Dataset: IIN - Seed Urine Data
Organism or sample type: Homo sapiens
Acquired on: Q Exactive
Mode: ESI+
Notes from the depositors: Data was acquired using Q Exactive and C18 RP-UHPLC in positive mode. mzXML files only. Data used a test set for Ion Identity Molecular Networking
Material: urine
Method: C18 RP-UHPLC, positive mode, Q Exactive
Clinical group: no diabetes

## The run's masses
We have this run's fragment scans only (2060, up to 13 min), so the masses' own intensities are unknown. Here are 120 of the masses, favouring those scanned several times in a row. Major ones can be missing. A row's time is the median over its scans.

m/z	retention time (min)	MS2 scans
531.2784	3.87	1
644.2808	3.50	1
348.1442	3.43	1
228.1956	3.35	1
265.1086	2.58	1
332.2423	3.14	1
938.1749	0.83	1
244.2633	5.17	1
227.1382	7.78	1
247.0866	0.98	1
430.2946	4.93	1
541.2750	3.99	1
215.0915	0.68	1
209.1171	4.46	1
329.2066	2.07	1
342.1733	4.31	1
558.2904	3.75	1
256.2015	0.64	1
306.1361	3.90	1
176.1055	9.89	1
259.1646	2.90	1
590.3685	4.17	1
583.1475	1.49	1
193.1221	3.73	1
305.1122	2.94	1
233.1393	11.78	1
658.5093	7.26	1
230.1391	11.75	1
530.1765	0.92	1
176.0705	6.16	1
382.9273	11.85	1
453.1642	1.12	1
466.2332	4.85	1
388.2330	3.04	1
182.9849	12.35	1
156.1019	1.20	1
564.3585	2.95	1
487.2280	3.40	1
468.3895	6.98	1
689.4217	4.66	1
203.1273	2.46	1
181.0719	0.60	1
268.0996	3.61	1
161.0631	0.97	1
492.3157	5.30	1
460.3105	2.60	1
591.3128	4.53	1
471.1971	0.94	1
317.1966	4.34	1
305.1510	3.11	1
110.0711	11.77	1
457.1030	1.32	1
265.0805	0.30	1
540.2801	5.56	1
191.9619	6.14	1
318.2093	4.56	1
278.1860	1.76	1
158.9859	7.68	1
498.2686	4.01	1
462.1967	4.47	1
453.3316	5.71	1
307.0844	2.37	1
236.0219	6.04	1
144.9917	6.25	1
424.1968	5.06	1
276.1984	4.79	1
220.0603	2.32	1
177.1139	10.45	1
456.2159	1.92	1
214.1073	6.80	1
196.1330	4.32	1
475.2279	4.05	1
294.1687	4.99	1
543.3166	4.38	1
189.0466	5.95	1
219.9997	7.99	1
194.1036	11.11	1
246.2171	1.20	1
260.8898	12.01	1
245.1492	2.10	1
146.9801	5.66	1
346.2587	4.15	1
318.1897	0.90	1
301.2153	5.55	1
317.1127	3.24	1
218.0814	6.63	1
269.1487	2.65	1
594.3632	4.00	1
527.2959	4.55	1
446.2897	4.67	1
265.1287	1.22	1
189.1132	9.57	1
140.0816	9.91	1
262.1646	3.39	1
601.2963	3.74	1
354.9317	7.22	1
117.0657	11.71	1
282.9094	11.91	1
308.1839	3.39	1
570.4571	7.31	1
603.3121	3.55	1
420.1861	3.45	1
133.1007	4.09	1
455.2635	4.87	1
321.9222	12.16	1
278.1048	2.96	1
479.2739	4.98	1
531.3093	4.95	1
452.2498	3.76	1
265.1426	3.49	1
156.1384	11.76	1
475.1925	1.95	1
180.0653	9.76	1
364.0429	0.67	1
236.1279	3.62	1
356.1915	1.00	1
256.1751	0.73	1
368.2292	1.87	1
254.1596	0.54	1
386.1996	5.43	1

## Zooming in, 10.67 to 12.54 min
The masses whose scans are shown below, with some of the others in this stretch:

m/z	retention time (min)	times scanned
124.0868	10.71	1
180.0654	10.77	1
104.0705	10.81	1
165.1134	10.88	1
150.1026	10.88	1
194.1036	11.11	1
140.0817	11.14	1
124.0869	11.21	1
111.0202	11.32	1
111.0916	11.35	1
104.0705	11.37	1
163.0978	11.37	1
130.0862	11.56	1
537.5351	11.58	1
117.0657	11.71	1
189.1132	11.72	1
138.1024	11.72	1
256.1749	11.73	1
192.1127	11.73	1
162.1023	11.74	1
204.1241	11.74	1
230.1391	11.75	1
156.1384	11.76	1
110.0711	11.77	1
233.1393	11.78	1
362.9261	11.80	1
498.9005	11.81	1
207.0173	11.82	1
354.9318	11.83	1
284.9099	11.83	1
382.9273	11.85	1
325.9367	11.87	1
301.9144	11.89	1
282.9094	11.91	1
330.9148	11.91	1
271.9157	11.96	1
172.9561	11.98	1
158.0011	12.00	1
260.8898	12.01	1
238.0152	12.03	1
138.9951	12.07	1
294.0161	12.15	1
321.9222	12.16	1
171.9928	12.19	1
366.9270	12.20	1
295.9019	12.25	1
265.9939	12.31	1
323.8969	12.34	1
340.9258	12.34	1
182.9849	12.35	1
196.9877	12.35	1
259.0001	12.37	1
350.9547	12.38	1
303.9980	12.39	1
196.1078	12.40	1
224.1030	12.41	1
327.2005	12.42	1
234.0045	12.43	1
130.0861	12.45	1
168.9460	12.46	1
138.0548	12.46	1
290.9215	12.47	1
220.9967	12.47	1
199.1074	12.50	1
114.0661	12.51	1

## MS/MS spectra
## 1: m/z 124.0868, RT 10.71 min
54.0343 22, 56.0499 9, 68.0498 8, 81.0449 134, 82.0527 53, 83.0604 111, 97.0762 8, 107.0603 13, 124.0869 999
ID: Composition C6H10N3+; not identified further.
Peak assignments: 124.0869: C6H10N3+ (precursor); 107.0603: C6H7N2+ (NH3 lost); 97.0762: C5H9N2+ (HCN lost); 83.0604: C4H7N2+ (C2H3N lost); 81.0449: C4H5N2+ (C2H5N lost); 68.0498: C4H6N+ (C2H4N2 lost); 56.0499: C3H6N+ (C3H4N2 lost); 54.0343: C3H4N+ (C3H6N2 lost)

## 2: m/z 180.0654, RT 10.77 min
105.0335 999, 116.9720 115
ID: Composition C9H10NO3+; not identified further. Likely class: Benzene and substituted derivatives.
Peak assignments: 105.0335: C7H5O+ (C2H5NO2 lost)

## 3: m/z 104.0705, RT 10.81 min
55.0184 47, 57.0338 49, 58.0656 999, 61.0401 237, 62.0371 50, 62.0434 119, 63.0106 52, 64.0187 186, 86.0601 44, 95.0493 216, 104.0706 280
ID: Likely formula C4H9NO2 ([M+H]+, ion C4H10NO2+). Likely class: Carboxylic acids and derivatives.
Candidates for C4H9NO2 [M+H]+, with the chance of each: 2-aminobutyric acid, CCC(N)C(=O)O, p=0.43; Dimethylglycine, CN(C)CC(=O)O, p=0.08; not listed, p=0.49
Peak assignments: 104.0706: C4H10NO2+ (precursor); 86.0601: C4H8NO+ (H2O lost); 58.0656: C3H8N+ (CH2O2 lost); 57.0338: C3H5O+ (CH5NO lost); 55.0184: C3H3O+

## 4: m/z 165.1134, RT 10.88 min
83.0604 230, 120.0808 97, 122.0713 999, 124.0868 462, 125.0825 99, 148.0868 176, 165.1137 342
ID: Composition C8H13N4+; not identified further.
Peak assignments: 165.1137: C8H13N4+ (precursor); 148.0868: C8H10N3+ (NH3 lost); 125.0825: C5H9N4+ (C3H4 lost); 124.0868: C6H10N3+ (C2H3N lost); 122.0713: C6H8N3+ (C2H5N lost); 83.0604: C4H7N2+ (C4H6N2 lost)

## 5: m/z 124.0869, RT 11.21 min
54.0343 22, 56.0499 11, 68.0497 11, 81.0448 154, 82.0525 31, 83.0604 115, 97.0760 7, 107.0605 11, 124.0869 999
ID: Composition C6H10N3+; not identified further.
Peak assignments: 124.0869: C6H10N3+ (precursor); 107.0605: C6H7N2+ (NH3 lost); 97.0760: C5H9N2+ (HCN lost); 83.0604: C4H7N2+ (C2H3N lost); 81.0448: C4H5N2+ (C2H5N lost); 68.0497: C4H6N+ (C2H4N2 lost); 56.0499: C3H6N+ (C3H4N2 lost); 54.0343: C3H4N+ (C3H6N2 lost)

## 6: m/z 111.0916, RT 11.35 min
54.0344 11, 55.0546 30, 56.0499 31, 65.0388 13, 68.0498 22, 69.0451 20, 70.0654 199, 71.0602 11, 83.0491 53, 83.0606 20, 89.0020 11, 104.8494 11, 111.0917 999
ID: Composition C6H11N2+; not identified further.
Peak assignments: 111.0917: C6H11N2+ (precursor); 83.0606: C4H7N2+ (C2H4 lost); 71.0602: C3H7N2+ (C3H4 lost); 70.0654: C4H8N+ (C2H3N lost); 69.0451: C3H5N2+ (C3H6 lost); 68.0498: C4H6N+ (C2H5N lost); 65.0388: C5H5+ (CH6N2 lost); 56.0499: C3H6N+ (C3H5N lost); 55.0546: C4H7+ (C2H4N2 lost); 54.0344: C3H4N+ (C3H7N lost)

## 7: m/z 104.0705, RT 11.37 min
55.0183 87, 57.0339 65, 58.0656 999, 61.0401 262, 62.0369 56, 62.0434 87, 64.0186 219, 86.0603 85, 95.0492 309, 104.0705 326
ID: Likely formula C4H9NO2 ([M+H]+, ion C4H10NO2+). Likely class: Carboxylic acids and derivatives.
Candidates for C4H9NO2 [M+H]+, with the chance of each: 2-aminobutyric acid, CCC(N)C(=O)O, p=0.42; Dimethylglycine, CN(C)CC(=O)O, p=0.08; not listed, p=0.50
Peak assignments: 104.0705: C4H10NO2+ (precursor); 86.0603: C4H8NO+ (H2O lost); 58.0656: C3H8N+ (CH2O2 lost); 57.0339: C3H5O+ (CH5NO lost); 55.0183: C3H3O+

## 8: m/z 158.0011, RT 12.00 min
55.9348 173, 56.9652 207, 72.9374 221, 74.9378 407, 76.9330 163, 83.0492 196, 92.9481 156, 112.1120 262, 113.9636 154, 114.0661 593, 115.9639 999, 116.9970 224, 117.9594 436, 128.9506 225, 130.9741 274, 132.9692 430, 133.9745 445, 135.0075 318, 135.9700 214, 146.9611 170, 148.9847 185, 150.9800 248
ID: Likely inorganic or metal-containing ion.

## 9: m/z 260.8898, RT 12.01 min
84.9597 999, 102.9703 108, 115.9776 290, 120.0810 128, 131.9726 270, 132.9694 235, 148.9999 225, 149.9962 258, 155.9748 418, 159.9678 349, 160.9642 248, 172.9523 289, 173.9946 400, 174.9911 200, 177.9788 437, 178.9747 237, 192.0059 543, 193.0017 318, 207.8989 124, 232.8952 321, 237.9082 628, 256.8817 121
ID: Likely inorganic or metal-containing ion.

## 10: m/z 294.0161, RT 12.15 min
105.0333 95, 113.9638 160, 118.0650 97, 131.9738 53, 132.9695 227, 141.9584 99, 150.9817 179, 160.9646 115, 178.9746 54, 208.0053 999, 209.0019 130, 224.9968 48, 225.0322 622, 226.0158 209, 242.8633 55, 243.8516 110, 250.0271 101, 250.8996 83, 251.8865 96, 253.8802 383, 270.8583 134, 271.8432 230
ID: Likely inorganic or metal-containing ion.

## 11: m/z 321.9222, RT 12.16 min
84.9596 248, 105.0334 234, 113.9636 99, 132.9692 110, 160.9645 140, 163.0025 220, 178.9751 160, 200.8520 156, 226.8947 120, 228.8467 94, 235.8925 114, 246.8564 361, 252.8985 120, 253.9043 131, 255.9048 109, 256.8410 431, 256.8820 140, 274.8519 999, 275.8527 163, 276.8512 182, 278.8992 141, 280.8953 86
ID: Likely inorganic or metal-containing ion.

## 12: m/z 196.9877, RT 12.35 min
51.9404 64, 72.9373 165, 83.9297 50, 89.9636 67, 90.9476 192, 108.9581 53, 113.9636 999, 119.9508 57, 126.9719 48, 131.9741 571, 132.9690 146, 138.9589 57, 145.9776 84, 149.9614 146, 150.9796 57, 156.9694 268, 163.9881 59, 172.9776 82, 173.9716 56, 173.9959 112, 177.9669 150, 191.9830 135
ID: Likely inorganic or metal-containing ion.

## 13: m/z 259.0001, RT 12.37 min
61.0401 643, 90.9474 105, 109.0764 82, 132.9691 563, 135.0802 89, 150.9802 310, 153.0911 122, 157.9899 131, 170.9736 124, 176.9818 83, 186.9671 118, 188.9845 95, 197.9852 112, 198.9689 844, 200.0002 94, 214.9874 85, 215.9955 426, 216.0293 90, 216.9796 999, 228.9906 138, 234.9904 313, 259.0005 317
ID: Probably not a sample metabolite as such: iron adduct ion, FeC7H11N2O5+.

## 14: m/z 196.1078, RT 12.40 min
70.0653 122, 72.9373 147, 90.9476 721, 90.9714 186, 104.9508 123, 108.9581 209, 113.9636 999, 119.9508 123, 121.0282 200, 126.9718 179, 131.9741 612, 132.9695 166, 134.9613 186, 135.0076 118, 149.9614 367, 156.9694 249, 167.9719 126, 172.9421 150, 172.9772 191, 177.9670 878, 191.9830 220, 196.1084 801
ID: Low-mass fragments fit 70.0653 C4H8N+. Formula: undetermined. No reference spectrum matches.

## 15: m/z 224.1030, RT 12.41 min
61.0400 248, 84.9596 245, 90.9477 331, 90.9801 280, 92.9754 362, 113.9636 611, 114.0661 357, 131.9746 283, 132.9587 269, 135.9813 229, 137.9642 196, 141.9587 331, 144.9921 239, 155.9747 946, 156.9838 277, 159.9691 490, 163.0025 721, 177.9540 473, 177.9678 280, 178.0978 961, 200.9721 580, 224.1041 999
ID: Tentative composition C10H14N3O3+. This spectrum alone may not be enough to confirm it. Some main peaks are unassigned, so the spectrum may be mixed.

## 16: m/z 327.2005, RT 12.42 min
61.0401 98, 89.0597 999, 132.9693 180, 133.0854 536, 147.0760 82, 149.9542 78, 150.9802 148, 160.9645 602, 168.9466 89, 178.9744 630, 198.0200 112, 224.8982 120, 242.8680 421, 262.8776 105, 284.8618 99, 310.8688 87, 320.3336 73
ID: [M+H]+ of C14H30O8, probably heptaethylene glycol, OCCOCCOCCOCCOCCOCCOCCO. Some main peaks are unassigned, so the spectrum may be mixed.

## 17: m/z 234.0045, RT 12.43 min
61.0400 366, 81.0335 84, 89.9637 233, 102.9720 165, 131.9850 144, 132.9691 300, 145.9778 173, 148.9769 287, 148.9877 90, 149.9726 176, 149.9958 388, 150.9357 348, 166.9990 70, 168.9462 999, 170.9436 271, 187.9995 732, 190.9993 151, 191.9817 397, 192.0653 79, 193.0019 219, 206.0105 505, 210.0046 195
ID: Likely inorganic or metal-containing ion.

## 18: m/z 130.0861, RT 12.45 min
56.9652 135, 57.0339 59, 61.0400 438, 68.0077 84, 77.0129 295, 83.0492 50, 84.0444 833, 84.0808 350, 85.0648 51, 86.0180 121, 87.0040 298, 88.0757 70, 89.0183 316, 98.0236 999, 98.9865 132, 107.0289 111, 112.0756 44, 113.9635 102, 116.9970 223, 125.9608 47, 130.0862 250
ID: Likely formula C6H11NO2 ([M+H]+, ion C6H12NO2+). Some main peaks are unassigned, so the spectrum may be mixed.

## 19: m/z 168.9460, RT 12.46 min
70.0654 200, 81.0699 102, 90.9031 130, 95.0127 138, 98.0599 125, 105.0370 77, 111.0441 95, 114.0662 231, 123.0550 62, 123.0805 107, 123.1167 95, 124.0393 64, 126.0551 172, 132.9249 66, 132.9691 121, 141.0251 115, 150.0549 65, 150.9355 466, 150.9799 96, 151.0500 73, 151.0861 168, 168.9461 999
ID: Precursor loses H2O to 150.9355, HCl to 132.9691, 2 H2O to 132.9249. Formula: undetermined. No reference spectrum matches.

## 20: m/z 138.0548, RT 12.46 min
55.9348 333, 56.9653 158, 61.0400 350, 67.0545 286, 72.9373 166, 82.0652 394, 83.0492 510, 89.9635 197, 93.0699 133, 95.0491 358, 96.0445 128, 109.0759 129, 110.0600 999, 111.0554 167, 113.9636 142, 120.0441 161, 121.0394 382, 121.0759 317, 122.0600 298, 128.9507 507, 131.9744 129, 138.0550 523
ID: Tentative composition C7H8NO2+.

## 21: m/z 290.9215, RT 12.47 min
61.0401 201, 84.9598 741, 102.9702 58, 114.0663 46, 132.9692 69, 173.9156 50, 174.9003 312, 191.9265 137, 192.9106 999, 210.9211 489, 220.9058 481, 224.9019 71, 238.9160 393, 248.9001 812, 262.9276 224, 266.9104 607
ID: Likely inorganic or metal-containing ion.

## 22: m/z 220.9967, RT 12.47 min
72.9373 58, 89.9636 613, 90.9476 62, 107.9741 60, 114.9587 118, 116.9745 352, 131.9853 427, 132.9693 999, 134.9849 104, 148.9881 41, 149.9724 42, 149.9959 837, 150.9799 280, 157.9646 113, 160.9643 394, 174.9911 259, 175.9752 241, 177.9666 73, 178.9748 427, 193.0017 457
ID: Likely inorganic or metal-containing ion.

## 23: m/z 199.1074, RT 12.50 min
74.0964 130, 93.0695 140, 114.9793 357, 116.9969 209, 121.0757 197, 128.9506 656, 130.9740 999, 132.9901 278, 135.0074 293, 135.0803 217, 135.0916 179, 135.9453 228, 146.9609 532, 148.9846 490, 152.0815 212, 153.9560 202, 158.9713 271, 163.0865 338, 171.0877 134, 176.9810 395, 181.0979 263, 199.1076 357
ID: Tentative composition C9H15N2O3+. This spectrum alone may not be enough to confirm it. Some main peaks are unassigned, so the spectrum may be mixed.

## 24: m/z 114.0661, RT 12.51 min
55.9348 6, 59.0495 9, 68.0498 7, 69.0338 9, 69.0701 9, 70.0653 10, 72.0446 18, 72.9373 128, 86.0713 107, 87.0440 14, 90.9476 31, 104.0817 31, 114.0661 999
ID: Composition C4H8N3O+; not identified further.

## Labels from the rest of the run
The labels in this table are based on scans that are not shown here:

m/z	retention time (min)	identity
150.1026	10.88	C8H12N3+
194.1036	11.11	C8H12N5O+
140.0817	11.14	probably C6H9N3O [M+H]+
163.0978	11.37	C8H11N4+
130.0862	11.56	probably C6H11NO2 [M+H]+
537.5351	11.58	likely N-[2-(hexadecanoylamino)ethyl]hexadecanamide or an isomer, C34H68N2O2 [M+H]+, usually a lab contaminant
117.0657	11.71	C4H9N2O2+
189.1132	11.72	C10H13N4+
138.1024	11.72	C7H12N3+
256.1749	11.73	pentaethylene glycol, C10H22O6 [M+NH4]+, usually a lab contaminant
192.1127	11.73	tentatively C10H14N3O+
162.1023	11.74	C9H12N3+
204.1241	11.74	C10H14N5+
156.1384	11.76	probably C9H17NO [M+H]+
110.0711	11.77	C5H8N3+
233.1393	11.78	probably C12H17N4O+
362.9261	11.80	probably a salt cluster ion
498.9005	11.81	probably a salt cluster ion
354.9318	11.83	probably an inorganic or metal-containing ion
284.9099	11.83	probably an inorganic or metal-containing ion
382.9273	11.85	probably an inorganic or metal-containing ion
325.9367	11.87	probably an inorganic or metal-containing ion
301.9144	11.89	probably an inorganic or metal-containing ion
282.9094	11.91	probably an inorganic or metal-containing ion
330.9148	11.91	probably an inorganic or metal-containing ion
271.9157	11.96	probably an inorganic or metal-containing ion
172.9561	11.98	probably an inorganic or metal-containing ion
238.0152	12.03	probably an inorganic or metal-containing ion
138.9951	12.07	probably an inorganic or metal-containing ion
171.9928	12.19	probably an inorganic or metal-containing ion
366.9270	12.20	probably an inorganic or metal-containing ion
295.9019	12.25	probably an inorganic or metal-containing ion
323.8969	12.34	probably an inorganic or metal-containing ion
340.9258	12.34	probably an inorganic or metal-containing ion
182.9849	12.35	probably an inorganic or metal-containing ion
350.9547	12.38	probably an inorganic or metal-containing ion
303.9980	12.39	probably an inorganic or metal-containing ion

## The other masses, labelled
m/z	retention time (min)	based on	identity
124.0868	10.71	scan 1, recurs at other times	C6H10N3+ (perhaps background, or a peak's tail)
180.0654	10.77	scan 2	C9H10NO3+
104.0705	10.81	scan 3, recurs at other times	probably C4H9NO2 [M+H]+ (perhaps background, or a peak's tail)
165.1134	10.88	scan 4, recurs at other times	C8H13N4+ (perhaps background, or a peak's tail)
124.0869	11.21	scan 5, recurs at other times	C6H10N3+ (perhaps background, or a peak's tail)
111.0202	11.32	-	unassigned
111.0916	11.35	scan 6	C6H11N2+
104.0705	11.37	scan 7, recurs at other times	probably C4H9NO2 [M+H]+ (perhaps background, or a peak's tail)
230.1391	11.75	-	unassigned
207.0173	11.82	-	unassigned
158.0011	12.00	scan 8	probably an inorganic or metal-containing ion
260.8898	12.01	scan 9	probably an inorganic or metal-containing ion
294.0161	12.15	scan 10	probably an inorganic or metal-containing ion
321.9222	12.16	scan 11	probably an inorganic or metal-containing ion
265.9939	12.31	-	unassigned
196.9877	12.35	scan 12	probably an inorganic or metal-containing ion
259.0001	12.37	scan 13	probably an iron adduct ion
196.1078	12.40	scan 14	unassigned
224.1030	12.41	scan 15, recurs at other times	tentatively C10H14N3O3+ (the spectrum may be mixed) (perhaps background, or a peak's tail)
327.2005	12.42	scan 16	likely heptaethylene glycol, C14H30O8 [M+H]+ (the spectrum may be mixed), usually a lab contaminant
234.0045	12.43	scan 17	probably an inorganic or metal-containing ion
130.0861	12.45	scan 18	probably C6H11NO2 [M+H]+ (the spectrum may be mixed)
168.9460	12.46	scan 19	unassigned
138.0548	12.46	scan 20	tentatively C7H8NO2+
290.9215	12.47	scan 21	probably an inorganic or metal-containing ion
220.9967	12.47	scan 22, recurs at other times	probably an inorganic or metal-containing ion (perhaps background, or a peak's tail)
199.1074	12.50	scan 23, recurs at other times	tentatively C9H15N2O3+ (the spectrum may be mixed) (perhaps background, or a peak's tail)
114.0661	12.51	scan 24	probably C4H8N3O+